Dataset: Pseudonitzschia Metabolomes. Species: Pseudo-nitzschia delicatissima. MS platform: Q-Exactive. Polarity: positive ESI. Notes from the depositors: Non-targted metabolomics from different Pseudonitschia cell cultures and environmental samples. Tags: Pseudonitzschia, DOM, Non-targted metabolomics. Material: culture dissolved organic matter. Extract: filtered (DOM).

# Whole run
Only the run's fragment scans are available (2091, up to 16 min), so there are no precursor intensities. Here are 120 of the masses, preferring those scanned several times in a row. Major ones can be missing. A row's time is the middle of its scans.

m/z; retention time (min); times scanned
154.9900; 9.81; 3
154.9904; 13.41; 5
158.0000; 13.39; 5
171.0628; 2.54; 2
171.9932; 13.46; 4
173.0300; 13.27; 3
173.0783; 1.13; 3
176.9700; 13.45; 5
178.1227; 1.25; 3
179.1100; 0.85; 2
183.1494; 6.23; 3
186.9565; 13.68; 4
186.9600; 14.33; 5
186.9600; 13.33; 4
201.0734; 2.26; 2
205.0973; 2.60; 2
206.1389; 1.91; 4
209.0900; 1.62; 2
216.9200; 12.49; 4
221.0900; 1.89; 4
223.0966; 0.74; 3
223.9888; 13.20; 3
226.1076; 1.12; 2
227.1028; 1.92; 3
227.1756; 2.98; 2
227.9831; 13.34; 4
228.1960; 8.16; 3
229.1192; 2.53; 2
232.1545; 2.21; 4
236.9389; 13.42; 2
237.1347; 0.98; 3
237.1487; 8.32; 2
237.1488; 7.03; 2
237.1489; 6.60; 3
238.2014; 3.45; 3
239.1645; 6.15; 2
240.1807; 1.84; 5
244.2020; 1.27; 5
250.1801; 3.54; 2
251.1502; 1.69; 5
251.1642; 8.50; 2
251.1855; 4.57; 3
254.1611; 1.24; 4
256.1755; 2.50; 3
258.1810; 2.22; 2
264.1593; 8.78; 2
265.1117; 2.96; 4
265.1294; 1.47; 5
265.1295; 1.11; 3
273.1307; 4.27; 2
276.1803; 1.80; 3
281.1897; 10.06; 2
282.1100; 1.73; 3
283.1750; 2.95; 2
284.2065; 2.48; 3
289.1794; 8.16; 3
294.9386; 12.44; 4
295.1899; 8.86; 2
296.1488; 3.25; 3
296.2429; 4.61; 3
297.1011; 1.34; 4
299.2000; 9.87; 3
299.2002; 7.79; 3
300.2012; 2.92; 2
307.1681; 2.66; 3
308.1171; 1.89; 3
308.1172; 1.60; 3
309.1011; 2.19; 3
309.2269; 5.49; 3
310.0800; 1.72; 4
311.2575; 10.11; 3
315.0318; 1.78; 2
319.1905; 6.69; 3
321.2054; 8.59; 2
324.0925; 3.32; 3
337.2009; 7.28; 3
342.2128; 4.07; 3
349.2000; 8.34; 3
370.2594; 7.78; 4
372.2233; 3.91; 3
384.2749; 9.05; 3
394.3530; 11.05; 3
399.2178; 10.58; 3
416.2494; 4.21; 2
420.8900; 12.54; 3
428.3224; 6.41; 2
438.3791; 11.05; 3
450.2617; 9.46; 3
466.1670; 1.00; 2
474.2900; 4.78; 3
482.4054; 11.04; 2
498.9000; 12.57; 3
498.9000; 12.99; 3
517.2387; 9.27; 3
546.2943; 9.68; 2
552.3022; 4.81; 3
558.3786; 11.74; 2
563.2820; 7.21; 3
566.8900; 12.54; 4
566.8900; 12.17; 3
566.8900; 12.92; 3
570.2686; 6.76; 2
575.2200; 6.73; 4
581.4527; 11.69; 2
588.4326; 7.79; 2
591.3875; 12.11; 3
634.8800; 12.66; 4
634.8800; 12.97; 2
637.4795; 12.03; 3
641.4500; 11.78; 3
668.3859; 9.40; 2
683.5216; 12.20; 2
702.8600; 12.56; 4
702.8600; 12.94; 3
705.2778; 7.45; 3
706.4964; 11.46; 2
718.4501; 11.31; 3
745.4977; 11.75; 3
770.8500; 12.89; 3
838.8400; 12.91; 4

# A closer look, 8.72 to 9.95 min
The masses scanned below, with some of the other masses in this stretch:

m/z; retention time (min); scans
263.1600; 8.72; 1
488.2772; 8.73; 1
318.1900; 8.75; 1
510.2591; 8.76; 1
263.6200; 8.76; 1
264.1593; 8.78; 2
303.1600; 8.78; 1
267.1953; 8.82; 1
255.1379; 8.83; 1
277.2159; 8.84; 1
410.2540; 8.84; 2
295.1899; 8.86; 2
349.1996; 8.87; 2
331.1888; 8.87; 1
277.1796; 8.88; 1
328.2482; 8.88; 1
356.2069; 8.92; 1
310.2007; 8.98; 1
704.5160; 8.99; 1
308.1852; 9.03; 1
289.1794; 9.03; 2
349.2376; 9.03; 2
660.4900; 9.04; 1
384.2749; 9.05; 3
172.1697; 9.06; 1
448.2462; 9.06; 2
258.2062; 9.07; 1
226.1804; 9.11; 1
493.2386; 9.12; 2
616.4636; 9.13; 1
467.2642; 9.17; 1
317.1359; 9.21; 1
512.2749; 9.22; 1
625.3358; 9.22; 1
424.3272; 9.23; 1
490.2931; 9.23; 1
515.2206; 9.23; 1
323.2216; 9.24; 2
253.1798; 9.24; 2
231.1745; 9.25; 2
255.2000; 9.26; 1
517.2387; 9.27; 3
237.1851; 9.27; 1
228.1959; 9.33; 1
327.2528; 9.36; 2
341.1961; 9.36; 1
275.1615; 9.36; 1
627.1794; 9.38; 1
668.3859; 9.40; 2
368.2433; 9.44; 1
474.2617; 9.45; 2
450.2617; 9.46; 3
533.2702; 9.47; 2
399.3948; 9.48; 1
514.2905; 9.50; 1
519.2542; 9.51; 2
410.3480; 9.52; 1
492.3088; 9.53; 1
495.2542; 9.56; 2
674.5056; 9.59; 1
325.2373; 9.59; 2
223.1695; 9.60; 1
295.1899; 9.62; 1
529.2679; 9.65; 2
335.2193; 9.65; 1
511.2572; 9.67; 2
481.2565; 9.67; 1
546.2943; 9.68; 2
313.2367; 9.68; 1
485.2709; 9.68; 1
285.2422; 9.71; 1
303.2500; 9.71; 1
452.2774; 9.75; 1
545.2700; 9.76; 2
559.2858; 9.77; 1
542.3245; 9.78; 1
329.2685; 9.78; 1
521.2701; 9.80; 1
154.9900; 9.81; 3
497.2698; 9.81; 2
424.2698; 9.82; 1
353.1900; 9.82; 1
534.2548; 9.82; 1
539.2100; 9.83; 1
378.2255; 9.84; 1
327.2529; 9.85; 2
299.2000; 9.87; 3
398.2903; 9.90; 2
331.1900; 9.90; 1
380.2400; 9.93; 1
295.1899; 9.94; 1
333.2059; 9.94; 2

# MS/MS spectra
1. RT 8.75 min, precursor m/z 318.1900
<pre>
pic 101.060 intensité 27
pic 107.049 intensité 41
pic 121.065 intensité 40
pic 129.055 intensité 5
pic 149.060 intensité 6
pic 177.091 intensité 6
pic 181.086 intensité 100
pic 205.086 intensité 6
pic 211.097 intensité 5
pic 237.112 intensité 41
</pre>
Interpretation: By mass alone: 121.065 C8H9O+, 107.049 C7H7O+, 101.060 C5H9O2+. Formula candidates: C15H28NO6+ 0.09.

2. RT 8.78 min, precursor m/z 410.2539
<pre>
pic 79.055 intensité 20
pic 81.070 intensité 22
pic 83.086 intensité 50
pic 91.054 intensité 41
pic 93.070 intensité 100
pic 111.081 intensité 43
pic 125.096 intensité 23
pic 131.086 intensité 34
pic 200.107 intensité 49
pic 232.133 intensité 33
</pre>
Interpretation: Likely formula C22H35NO6 ([M+H]+, ion C22H36NO6+).
Peak formulas, by exact mass: 232.133: C14H18NO2+ | 200.107: C13H14NO+ | 131.086: C10H11+ | 125.096: C8H13O+ | 111.081: C7H11O+ | 93.070: C7H9+ | 91.054: C7H7+ | 83.086: C6H11+ | 81.070: C6H9+ | 79.055: C6H7+

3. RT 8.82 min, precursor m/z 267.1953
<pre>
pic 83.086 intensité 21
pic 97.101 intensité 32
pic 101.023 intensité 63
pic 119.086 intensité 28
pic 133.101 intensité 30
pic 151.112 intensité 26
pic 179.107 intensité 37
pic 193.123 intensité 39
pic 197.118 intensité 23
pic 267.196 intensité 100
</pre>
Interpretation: Ion formula C16H27O3+; adduct and structure open.
Peak formulas, by exact mass: 267.196: C16H27O3+ precursor | 197.118: C11H17O3+ (C5H10 lost) | 193.123: C12H17O2+ (C4H10O lost) | 179.107: C11H15O2+ (C5H12O lost) | 151.112: C10H15O+ | 133.101: C10H13+ | 119.086: C9H11+ | 101.023: C4H5O3+ | 97.101: C7H13+ | 83.086: C6H11+

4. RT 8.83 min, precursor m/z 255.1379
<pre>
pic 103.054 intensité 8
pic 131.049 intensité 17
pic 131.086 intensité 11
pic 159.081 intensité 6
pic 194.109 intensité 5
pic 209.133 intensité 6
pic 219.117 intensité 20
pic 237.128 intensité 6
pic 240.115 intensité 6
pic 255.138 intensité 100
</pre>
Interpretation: Ion formula C17H19O2+; adduct and structure open.
Peak formulas, by exact mass: 255.138: C17H19O2+ precursor | 240.115: C16H16O2+• | 237.128: C17H17O+ (H2O lost) | 219.117: C17H15+ (2 H2O lost) | 209.133: C16H17+ (CH2O2 lost) | 194.109: C15H14+• | 159.081: C11H11O+ (C6H8O lost) | 131.086: C10H11+ | 131.049: C9H7O+ | 103.054: C8H7+

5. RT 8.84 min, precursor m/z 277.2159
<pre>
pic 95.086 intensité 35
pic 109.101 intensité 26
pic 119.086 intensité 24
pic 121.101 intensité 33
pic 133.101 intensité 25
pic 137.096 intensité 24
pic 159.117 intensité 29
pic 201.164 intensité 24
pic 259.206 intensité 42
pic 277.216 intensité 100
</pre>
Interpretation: Ion formula C18H29O2+; adduct and structure open.
Peak formulas, by exact mass: 277.216: C18H29O2+ precursor | 259.206: C18H27O+ (H2O lost) | 201.164: C15H21+ (C3H8O2 lost) | 159.117: C12H15+ | 137.096: C9H13O+ | 133.101: C10H13+ | 121.101: C9H13+ | 119.086: C9H11+ | 109.101: C8H13+ | 95.086: C7H11+

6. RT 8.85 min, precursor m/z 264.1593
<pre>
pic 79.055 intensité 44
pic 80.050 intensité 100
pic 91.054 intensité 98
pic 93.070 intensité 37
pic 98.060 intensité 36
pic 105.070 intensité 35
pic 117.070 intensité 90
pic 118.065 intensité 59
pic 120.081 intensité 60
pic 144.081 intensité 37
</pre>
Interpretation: Ion formula C15H22NO3+; adduct and structure open.
Peak formulas, by exact mass: 144.081: C10H10N+ | 120.081: C8H10N+ | 118.065: C8H8N+ | 117.070: C9H9+ | 105.070: C8H9+ | 98.060: C5H8NO+ | 93.070: C7H9+ | 91.054: C7H7+ | 80.050: C5H6N+ | 79.055: C6H7+

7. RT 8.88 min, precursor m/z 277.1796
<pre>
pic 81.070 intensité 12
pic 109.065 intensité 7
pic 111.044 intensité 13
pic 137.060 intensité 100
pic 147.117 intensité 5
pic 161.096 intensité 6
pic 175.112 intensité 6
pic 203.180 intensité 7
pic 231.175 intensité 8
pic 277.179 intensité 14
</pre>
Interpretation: Ion formula C17H25O3+; adduct and structure open.
Peak formulas, by exact mass: 277.179: C17H25O3+ precursor | 231.175: C16H23O+ (CH2O2 lost) | 203.180: C15H23+ (C2H2O3 lost) | 175.112: C12H15O+ | 161.096: C11H13O+ | 147.117: C11H15+ | 137.060: C8H9O2+ | 111.044: C6H7O2+ | 109.065: C7H9O+ | 81.070: C6H9+

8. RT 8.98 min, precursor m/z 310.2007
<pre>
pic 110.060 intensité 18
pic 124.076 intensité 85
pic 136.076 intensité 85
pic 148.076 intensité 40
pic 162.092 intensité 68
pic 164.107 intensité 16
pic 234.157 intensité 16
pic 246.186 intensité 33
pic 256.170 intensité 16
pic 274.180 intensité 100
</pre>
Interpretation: Likely formula C17H27NO4 ([M+H]+, ion C17H28NO4+).
Peak formulas, by exact mass: 274.180: C17H24NO2+ (2 H2O lost) | 256.170: C17H22NO+ (3 H2O lost) | 246.186: C16H24NO+ (CH2O2 + H2O lost) | 164.107: C10H14NO+ | 162.092: C10H12NO+ | 148.076: C9H10NO+ | 136.076: C8H10NO+ | 124.076: C7H10NO+ | 110.060: C6H8NO+

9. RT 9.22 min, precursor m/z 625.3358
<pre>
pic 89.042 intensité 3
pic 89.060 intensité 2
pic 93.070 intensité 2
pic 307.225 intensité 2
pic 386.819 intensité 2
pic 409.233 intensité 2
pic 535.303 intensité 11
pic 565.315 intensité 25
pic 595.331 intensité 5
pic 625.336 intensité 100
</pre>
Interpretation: Best ion formula, uncertain: C34H50NaO9+.
Peak formulas, by exact mass: 625.336: C34H50NaO9+ precursor | 565.315: C32H46NaO7+ (C2H4O2 lost) | 535.303: C31H44NaO6+ (C3H6O3 lost) | 307.225: C17H32NaO3+ | 93.070: C7H9+

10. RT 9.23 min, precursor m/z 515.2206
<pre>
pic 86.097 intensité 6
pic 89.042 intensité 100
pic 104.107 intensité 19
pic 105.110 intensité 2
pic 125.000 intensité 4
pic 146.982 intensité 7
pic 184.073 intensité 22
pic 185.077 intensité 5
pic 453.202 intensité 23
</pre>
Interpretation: By mass alone: 104.107 C5H14NO+, 86.097 C5H12N+.

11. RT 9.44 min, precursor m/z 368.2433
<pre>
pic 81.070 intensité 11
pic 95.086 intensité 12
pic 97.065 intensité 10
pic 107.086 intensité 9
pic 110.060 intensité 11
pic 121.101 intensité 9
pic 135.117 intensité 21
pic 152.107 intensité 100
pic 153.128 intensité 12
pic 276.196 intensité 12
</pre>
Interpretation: Ion formula C20H34NO5+; adduct and structure open.
Peak formulas, by exact mass: 276.196: C17H26NO2+ (C3H8O3 lost) | 153.128: C10H17O+ | 152.107: C9H14NO+ | 135.117: C10H15+ | 121.101: C9H13+ | 110.060: C6H8NO+ | 107.086: C8H11+ | 97.065: C6H9O+ | 95.086: C7H11+ | 81.070: C6H9+

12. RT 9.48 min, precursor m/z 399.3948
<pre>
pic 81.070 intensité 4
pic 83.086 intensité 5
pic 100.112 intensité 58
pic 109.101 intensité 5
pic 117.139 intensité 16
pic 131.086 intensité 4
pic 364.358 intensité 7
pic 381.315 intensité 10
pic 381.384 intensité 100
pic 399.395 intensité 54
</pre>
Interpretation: Likely formula C24H50N2O2 ([M+H]+, ion C24H51N2O2+). Class: Fatty Acyls.
Peak formulas, by exact mass: 399.395: C24H51N2O2+ precursor | 381.384: C24H49N2O+ (H2O lost) | 364.358: C24H46NO+ (H2O + NH3 lost) | 131.086: C10H11+ | 117.139: C6H17N2+ | 109.101: C8H13+ | 100.112: C6H14N+ | 83.086: C6H11+ | 81.070: C6H9+

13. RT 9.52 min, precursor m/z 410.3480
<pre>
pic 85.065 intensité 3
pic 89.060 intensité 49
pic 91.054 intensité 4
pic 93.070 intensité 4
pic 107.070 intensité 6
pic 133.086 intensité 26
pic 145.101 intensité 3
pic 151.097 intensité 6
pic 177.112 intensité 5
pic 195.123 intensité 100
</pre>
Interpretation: Likely formula C21H44O6 ([M+NH4]+, ion C21H48NO6+).
Peak formulas, by exact mass: 195.123: C8H19O5+ | 151.097: C6H15O4+ | 107.070: C4H11O3+

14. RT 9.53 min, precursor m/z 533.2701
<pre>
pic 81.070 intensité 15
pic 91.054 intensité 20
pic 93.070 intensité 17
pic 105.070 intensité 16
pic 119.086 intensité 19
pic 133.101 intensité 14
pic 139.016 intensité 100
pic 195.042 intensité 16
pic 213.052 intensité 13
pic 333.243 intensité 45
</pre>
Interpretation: By mass alone: 133.101 C10H13+, 119.086 C9H11+, 105.070 C8H9+, 93.070 C7H9+, 91.054 C7H7+, 81.070 C6H9+. Formula candidates: C26H46O7PS+ 0.09.

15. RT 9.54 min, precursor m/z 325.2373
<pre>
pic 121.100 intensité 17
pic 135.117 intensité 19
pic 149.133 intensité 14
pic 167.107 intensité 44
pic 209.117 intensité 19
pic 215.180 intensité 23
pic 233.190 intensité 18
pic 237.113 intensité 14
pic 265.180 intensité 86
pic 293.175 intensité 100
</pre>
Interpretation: Ion formula C19H33O4+; adduct and structure open.
Peak formulas, by exact mass: 265.180: C16H25O3+ (C3H8O lost) | 233.190: C16H25O+ (C3H8O3 lost) | 215.180: C16H23+ | 209.117: C12H17O3+ | 167.107: C10H15O2+ | 149.133: C11H17+ | 135.117: C10H15+

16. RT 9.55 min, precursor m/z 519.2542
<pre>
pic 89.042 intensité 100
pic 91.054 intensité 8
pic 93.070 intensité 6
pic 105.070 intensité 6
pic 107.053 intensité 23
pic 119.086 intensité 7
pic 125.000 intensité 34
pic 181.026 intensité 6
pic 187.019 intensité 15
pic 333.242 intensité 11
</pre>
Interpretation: Best ion formula, uncertain: C25H44O7PS+.
Peak formulas, by exact mass: 333.242: C21H33O3+ | 181.026: C5H10O5P+ | 125.000: C2H6O4P+ | 119.086: C9H11+ | 107.053: C4H11OS+ | 105.070: C8H9+ | 93.070: C7H9+ | 91.054: C7H7+ | 89.042: C4H9S+

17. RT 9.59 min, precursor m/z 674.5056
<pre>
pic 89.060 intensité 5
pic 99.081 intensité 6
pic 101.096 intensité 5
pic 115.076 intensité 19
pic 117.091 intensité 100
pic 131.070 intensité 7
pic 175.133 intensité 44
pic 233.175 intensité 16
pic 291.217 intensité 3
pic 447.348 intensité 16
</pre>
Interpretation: [M+NH4]+ of C33H68O12, probably PPG (11), CC(O)COC(C)COC(C)COC(C)COC(C)COC(C)COC(C)COC(C)COC(C)COC(C)COC(C)CO. Class: Organooxygen compounds.
Peak formulas, by exact mass: 233.175: C12H25O4+ | 175.133: C9H19O3+ | 131.070: C6H11O3+ | 117.091: C6H13O2+ | 115.076: C6H11O2+ | 101.096: C6H13O+ | 99.081: C6H11O+ | 89.060: C4H9O2+ (*COC(C)CO)
Ranked candidates for C33H68O12 [M+NH4]+: PPG (11), CC(O)COC(C)COC(C)COC(C)COC(C)COC(C)COC(C)COC(C)COC(C)COC(C)COC(C)CO 70% | something else 30%

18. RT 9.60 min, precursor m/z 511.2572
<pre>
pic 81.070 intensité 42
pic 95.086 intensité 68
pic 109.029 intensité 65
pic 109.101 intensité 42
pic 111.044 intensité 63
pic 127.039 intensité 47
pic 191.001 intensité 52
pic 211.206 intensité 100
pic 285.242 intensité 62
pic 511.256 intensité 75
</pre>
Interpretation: Probably SQMG 14:0, C23H44O11S, as [M+H-H2O]+. This scan alone may not settle the call.
Peak formulas, by exact mass: 511.256: C23H43O10S+ precursor | 285.242: C17H33O3+ | 211.206: C14H27O+ | 191.001: C6H7O5S+ | 127.039: C6H7O3+ | 111.044: C6H7O2+ | 109.101: C8H13+ | 109.029: C6H5O2+ | 95.086: C7H11+ | 81.070: C6H9+

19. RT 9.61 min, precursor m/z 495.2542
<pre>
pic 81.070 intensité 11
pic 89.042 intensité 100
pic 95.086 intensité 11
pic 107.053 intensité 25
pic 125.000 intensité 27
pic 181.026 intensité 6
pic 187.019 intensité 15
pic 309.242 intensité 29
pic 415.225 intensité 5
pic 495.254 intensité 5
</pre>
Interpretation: By mass alone: 95.086 C7H11+, 81.070 C6H9+.

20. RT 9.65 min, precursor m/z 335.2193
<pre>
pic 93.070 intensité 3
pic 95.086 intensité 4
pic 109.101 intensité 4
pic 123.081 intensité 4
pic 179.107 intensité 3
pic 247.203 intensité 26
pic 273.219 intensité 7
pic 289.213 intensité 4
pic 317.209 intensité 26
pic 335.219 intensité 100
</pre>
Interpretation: Likely formula C18H32O4 ([M+Na]+, ion C18H32NaO4+).
Peak formulas, by exact mass: 335.219: C18H32NaO4+ precursor | 317.209: C18H30NaO3+ (H2O lost) | 289.213: C17H30NaO2+ (CH2O2 lost) | 273.219: C17H30NaO+ (CH2O3 lost) | 247.203: C15H28NaO+ (C3H4O3 lost) | 179.107: C11H15O2+ | 123.081: C8H11O+ | 109.101: C8H13+ | 95.086: C7H11+ | 93.070: C7H9+

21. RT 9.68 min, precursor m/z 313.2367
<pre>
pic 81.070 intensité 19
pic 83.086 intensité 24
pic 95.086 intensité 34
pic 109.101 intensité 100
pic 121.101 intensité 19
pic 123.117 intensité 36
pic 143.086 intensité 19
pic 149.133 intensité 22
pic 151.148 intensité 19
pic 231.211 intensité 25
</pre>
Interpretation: Elutes with scan 20, and together they fit one molecule, C18H32O4, as [M+Na]+ there and [M+H]+ here. So this ion is probably C18H33O4+.
Peak formulas, by exact mass: 231.211: C17H27+ | 151.148: C11H19+ | 149.133: C11H17+ | 143.086: C11H11+ | 123.117: C9H15+ | 121.101: C9H13+ | 109.101: C8H13+ | 95.086: C7H11+ | 83.086: C6H11+ | 81.070: C6H9+

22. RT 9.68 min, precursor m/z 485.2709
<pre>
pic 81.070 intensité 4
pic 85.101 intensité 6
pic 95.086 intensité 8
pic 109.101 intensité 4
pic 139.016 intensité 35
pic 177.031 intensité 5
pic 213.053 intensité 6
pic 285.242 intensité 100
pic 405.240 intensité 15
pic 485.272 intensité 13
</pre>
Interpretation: By mass alone: 95.086 C7H11+, 85.101 C6H13+.

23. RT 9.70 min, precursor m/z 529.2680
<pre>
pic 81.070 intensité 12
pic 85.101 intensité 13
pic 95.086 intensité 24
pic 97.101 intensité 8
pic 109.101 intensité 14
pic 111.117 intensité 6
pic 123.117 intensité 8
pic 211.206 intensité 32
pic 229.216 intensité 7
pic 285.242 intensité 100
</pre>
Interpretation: Probably SQMG 14:0, C23H44O11S, as [M+H]+.
Peak formulas, by exact mass: 285.242: C17H33O3+ | 229.216: C14H29O2+ | 211.206: C14H27O+ | 123.117: C9H15+ | 111.117: C8H15+ | 109.101: C8H13+ | 97.101: C7H13+ | 95.086: C7H11+ | 85.101: C6H13+ | 81.070: C6H9+

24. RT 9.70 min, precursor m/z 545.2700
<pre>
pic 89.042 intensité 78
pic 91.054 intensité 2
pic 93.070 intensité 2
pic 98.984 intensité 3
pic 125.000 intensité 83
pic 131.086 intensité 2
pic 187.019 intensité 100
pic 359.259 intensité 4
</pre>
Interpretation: Formula candidates: C27H46O7PS+ 0.08.

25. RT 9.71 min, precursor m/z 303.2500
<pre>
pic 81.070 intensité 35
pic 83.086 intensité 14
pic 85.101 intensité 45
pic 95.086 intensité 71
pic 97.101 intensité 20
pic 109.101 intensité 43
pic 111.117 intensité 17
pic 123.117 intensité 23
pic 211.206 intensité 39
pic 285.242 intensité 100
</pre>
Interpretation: By mass alone: 97.101 C7H13+, 95.086 C7H11+, 85.101 C6H13+, 83.086 C6H11+, 81.070 C6H9+.

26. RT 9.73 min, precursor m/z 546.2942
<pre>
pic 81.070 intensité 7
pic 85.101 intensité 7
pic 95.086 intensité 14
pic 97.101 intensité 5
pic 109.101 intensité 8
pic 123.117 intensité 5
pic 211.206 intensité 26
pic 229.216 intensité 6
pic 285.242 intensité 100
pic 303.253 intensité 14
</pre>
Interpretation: Appears at about the same time as scan 23, and together they fit one molecule, C23H44O11S, as [M+H]+ there and [M+NH4]+ here. A weak lead: SQMG 14:0, C23H44O11S, [M+NH4]+.
Peak formulas, by exact mass: 303.253: C17H35O4+ | 285.242: C17H33O3+ | 229.216: C14H29O2+ | 211.206: C14H27O+ | 123.117: C9H15+ | 109.101: C8H13+ | 97.101: C7H13+ | 95.086: C7H11+ | 85.101: C6H13+ | 81.070: C6H9+

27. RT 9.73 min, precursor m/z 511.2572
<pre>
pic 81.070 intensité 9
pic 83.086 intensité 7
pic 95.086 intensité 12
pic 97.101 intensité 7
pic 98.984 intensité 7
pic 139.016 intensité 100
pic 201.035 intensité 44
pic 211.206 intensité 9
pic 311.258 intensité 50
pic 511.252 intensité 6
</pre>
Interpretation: Best ion formula, uncertain: C23H43O10S+. This scan alone may not settle the call.
Peak formulas, by exact mass: 511.252: C23H43O10S+ precursor | 311.258: C19H35O3+ | 211.206: C14H27O+ | 97.101: C7H13+ | 95.086: C7H11+ | 83.086: C6H11+ | 81.070: C6H9+

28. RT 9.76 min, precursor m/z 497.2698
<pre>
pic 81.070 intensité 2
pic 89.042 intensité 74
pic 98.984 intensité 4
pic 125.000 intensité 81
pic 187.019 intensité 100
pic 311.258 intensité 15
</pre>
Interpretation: Formula candidates: C28H42NaO4S+ 0.12.

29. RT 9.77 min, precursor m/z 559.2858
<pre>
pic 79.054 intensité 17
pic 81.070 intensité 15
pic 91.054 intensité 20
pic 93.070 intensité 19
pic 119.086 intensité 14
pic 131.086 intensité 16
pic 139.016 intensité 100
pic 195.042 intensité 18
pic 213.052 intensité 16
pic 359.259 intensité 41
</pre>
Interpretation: Best ion formula, uncertain: C28H48O7PS+.
Peak formulas, by exact mass: 359.259: C23H35O3+ | 213.052: C6H14O6P+ | 195.042: C6H12O5P+ | 139.016: C3H8O4P+ | 131.086: C10H11+ | 119.086: C9H11+ | 93.070: C7H9+ | 91.054: C7H7+ | 81.070: C6H9+ | 79.054: C6H7+

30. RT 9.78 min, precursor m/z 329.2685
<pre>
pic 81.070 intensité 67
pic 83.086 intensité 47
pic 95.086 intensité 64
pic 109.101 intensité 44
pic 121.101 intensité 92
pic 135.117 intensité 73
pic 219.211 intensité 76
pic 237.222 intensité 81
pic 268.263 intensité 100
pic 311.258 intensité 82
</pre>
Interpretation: Ion formula C19H37O4+; adduct and structure open. Class: Glycerolipids.
Peak formulas, by exact mass: 311.258: C19H35O3+ (H2O lost) | 237.222: C16H29O+ (C3H8O3 lost) | 219.211: C16H27+ | 135.117: C10H15+ | 121.101: C9H13+ | 109.101: C8H13+ | 95.086: C7H11+ | 83.086: C6H11+ | 81.070: C6H9+

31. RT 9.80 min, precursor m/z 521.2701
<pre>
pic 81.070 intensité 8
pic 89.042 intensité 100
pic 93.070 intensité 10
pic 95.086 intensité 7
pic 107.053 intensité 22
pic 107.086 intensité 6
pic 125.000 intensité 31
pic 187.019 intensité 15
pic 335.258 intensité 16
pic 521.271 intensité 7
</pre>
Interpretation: By mass alone: 107.086 C8H11+, 95.086 C7H11+, 93.070 C7H9+, 81.070 C6H9+.

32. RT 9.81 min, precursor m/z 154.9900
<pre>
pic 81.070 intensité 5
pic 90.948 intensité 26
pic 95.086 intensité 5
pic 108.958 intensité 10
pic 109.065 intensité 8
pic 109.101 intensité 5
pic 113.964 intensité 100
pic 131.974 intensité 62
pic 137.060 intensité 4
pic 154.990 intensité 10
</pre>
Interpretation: Reads as iron adduct ion (FeC4H7N2O+).

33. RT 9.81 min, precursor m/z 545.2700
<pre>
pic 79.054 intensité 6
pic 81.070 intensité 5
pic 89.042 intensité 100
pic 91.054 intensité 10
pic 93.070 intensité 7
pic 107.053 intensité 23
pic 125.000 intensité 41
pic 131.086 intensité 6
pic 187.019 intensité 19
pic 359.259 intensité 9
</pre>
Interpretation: By mass alone: 131.086 C10H11+, 93.070 C7H9+, 91.054 C7H7+, 81.070 C6H9+, 79.054 C6H7+. Formula candidates: C27H46O7PS+ 0.09.

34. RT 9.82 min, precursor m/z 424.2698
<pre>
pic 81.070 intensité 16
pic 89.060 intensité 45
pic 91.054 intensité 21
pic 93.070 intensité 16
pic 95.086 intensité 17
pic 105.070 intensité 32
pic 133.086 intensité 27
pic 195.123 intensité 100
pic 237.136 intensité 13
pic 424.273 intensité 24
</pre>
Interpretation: Best ion formula, uncertain: C23H38NO6+.
Peak formulas, by exact mass: 424.273: C23H38NO6+ precursor | 237.136: C13H19NO3+• | 195.123: C8H19O5+ | 105.070: C8H9+ | 95.086: C7H11+ | 93.070: C7H9+ | 91.054: C7H7+ | 81.070: C6H9+

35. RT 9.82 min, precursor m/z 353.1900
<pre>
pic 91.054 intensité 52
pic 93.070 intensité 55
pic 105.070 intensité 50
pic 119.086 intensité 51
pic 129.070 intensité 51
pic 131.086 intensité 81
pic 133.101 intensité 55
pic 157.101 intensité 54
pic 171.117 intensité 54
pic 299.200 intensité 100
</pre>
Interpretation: By mass alone: 171.117 C13H15+, 157.101 C12H13+, 133.101 C10H13+, 131.086 C10H11+, 129.070 C10H9+, 119.086 C9H11+, 105.070 C8H9+, 93.070 C7H9+, 91.054 C7H7+.

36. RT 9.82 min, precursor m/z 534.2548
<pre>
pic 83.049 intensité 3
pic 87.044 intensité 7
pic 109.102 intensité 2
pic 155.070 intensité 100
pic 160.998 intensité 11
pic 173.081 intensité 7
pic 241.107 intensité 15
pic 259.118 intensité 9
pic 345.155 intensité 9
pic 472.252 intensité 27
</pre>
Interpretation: [M+NH4]+ of C24H36O12; best candidate, uncertain: CC1CC(=O)OC(C)CC(=O)OC(C)CC(=O)OC(C)CC(=O)OC(C)CC(=O)OC(C)CC(=O)O1.
Peak formulas, by exact mass: 345.155: C16H25O8+ | 259.118: C12H19O6+ | 241.107: C12H17O5+ | 173.081: C8H13O4+ | 155.070: C8H11O3+ | 87.044: C4H7O2+
Ranked candidates for C24H36O12 [M+NH4]+: CC1CC(=O)OC(C)CC(=O)OC(C)CC(=O)OC(C)CC(=O)OC(C)CC(=O)OC(C)CC(=O)O1 59% | CCC1OC(=O)C(CC)OC(=O)C(CC)OC(=O)C(CC)OC(=O)C(CC)OC(=O)C(CC)OC1=O 9% | something else 32%

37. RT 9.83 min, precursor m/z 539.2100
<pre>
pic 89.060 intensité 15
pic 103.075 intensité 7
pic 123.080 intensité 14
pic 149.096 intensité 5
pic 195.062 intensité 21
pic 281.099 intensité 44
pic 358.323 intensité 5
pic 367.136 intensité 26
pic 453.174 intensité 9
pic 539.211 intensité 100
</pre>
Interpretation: Appears at about the same time as scan 36, and the two masses fit one molecule, C24H36O12, as [M+NH4]+ there and [M+Na]+ here. The ion is then C24H36NaO12+.
Peak formulas, by exact mass: 539.211: C24H36NaO12+ precursor | 367.136: C16H24NaO8+ | 281.099: C12H18NaO6+ | 195.062: C8H12NaO4+ | 149.096: C10H13O+ | 123.080: C8H11O+ | 103.075: C5H11O2+ | 89.060: C4H9O2+

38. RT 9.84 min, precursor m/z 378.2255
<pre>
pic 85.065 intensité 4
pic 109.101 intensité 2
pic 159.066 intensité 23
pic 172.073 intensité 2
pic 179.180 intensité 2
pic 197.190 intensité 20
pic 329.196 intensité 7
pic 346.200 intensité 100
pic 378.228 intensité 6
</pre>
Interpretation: Best ion formula, uncertain: C19H33NNaO5+.
Peak formulas, by exact mass: 378.228: C19H33NNaO5+ precursor | 346.200: C18H29NNaO4+ (CH4O lost) | 197.190: C13H25O+ | 159.066: C7H11O4+ | 85.065: C5H9O+

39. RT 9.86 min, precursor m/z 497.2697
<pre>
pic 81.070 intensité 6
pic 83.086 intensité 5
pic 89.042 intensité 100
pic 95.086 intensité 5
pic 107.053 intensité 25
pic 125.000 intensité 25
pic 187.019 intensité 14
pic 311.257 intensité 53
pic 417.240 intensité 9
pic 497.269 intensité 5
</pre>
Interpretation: By mass alone: 95.086 C7H11+, 81.070 C6H9+. Formula candidates: C28H42NaO4S+ 0.15.

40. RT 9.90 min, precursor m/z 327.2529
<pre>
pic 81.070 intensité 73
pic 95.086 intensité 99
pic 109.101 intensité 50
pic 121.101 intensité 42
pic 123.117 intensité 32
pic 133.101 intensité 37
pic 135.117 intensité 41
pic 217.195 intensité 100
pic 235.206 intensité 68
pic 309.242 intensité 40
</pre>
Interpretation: A weak lead: MG 16:2, C19H34O4, [M+H]+.
Peak formulas, by exact mass: 309.242: C19H33O3+ (H2O lost) | 235.206: C16H27O+ (C3H8O3 lost) | 217.195: C16H25+ | 135.117: C10H15+ | 133.101: C10H13+ | 123.117: C9H15+ | 121.101: C9H13+ | 109.101: C8H13+ | 95.086: C7H11+ | 81.070: C6H9+

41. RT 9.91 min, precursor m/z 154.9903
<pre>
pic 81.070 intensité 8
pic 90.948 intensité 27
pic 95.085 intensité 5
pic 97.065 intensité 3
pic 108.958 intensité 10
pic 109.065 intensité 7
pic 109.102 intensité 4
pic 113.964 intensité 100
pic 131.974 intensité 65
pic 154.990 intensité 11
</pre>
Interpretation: Reads as iron adduct ion (FeC4H7N2O+).

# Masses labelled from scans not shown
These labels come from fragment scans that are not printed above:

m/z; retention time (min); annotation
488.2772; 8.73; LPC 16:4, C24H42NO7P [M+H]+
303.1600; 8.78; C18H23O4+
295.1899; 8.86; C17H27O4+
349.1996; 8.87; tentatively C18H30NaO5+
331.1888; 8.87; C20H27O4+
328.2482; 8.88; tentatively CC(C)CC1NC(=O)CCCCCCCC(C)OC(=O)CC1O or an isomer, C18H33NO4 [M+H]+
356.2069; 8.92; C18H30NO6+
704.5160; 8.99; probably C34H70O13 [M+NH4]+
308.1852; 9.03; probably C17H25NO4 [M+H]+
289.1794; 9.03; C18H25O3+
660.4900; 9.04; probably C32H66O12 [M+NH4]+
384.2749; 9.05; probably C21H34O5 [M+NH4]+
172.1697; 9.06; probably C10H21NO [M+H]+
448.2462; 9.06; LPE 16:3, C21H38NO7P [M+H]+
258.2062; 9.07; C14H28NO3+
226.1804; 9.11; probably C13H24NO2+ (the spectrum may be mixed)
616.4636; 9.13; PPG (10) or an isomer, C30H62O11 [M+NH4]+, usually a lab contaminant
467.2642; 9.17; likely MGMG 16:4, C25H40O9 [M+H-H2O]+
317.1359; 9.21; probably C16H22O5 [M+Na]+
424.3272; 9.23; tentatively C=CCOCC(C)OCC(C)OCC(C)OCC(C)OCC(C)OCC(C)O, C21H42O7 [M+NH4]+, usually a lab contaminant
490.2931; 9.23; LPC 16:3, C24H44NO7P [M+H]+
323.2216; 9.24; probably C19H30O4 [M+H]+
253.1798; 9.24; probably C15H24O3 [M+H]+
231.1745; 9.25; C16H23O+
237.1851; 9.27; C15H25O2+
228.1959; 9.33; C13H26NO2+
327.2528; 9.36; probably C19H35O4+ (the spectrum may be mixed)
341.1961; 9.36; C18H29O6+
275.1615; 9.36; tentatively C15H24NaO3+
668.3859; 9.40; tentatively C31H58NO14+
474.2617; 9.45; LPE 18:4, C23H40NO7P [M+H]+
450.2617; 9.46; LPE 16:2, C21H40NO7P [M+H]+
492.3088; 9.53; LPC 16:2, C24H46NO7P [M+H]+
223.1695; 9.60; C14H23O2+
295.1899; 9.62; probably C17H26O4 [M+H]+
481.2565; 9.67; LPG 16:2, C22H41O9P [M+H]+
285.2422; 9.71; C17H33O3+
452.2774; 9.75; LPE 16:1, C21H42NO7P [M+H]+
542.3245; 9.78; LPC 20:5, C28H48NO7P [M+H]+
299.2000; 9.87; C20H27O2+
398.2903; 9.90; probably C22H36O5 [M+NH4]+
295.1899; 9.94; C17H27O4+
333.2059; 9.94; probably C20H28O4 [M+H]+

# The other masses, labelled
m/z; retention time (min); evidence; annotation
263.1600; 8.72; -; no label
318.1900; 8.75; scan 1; no label
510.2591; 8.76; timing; probably [M+Na]+ of the molecule that gives 488.2772 (LPC 16:4)
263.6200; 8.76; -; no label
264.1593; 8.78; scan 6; C15H22NO3+
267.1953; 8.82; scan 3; C16H27O3+
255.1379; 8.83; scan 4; C17H19O2+
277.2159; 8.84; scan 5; C18H29O2+
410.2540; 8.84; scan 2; probably C22H35NO6 [M+H]+
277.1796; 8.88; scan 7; C17H25O3+
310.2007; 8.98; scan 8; probably C17H27NO4 [M+H]+
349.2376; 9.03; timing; probably [M+H-H2O]+ of the molecule that gives 384.2749 (C21H34O5)
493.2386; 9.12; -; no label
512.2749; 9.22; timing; probably [M+Na]+ of the molecule that gives 490.2931 (LPC 16:3)
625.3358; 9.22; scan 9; tentatively C34H50NaO9+
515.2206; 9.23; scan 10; no label
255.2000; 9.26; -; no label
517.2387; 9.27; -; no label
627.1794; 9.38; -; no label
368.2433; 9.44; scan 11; C20H34NO5+
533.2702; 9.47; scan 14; no label
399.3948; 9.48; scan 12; probably C24H50N2O2 [M+H]+
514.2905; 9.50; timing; probably [M+Na]+ of the molecule that gives 492.3088 (LPC 16:2)
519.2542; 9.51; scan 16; tentatively C25H44O7PS+
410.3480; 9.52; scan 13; probably C21H44O6 [M+NH4]+
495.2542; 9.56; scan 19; no label
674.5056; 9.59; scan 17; likely PPG (11), C33H68O12 [M+NH4]+, usually a lab contaminant
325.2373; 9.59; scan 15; C19H33O4+
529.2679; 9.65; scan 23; likely SQMG 14:0, C23H44O11S [M+H]+
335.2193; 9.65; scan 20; probably C18H32O4 [M+Na]+
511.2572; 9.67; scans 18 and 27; likely SQMG 14:0, C23H44O11S [M+H-H2O]+
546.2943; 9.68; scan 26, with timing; probably [M+NH4]+ of the molecule that gives 529.2679 (likely SQMG 14:0)
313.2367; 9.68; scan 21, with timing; probably [M+H]+ of the molecule that gives 335.2193 (C18H32O4)
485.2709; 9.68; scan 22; no label
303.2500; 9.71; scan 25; no label
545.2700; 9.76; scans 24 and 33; no label
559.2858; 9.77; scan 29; tentatively C28H48O7PS+
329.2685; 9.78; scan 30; C19H37O4+
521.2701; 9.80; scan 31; no label
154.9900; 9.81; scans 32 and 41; probably an iron adduct ion
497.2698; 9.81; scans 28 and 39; no label
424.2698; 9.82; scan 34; tentatively C23H38NO6+
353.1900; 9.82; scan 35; no label
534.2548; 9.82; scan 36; tentatively CC1CC(=O)OC(C)CC(=O)OC(C)CC(=O)OC(C)CC(=O)OC(C)CC(=O)OC(C)CC(=O)O1, C24H36O12 [M+NH4]+, usually a lab contaminant
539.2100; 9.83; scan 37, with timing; probably [M+Na]+ of the molecule that gives 534.2548 (C24H36O12), usually a lab contaminant
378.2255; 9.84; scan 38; tentatively C19H33NNaO5+
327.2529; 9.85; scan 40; tentatively MG 16:2, C19H34O4 [M+H]+
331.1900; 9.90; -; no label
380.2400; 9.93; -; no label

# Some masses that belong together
- At 8.73 min, 2 masses probably come from one molecule, LPC 16:4 (C24H42NO7P): 488.2772 [M+H]+ and 510.2591 [M+Na]+.
- At 9.05 min, 2 masses probably come from one molecule, C21H34O5: 384.2749 [M+NH4]+ and 349.2376 [M+H-H2O]+.
- At 9.23 min, 2 masses probably come from one molecule, LPC 16:3 (C24H44NO7P): 490.2931 [M+H]+ and 512.2749 [M+Na]+.
- At 9.53 min, 2 masses probably come from one molecule, LPC 16:2 (C24H46NO7P): 492.3088 [M+H]+ and 514.2905 [M+Na]+.
- At 9.65 min, 2 masses probably come from one molecule, likely SQMG 14:0 (C23H44O11S): 529.2679 [M+H]+ and 546.2943 [M+NH4]+.
- At 9.65 min, 2 masses probably come from one molecule, C18H32O4: 335.2193 [M+Na]+ and 313.2367 [M+H]+.
- At 9.82 min, 2 masses probably come from one molecule, tentatively CC1CC(=O)OC(C)CC(=O)OC(C)CC(=O)OC(C)CC(=O)OC(C)CC(=O)OC(C)CC(=O)O1 (C24H36O12), usually a lab contaminant: 534.2548 [M+NH4]+ and 539.2100 [M+Na]+.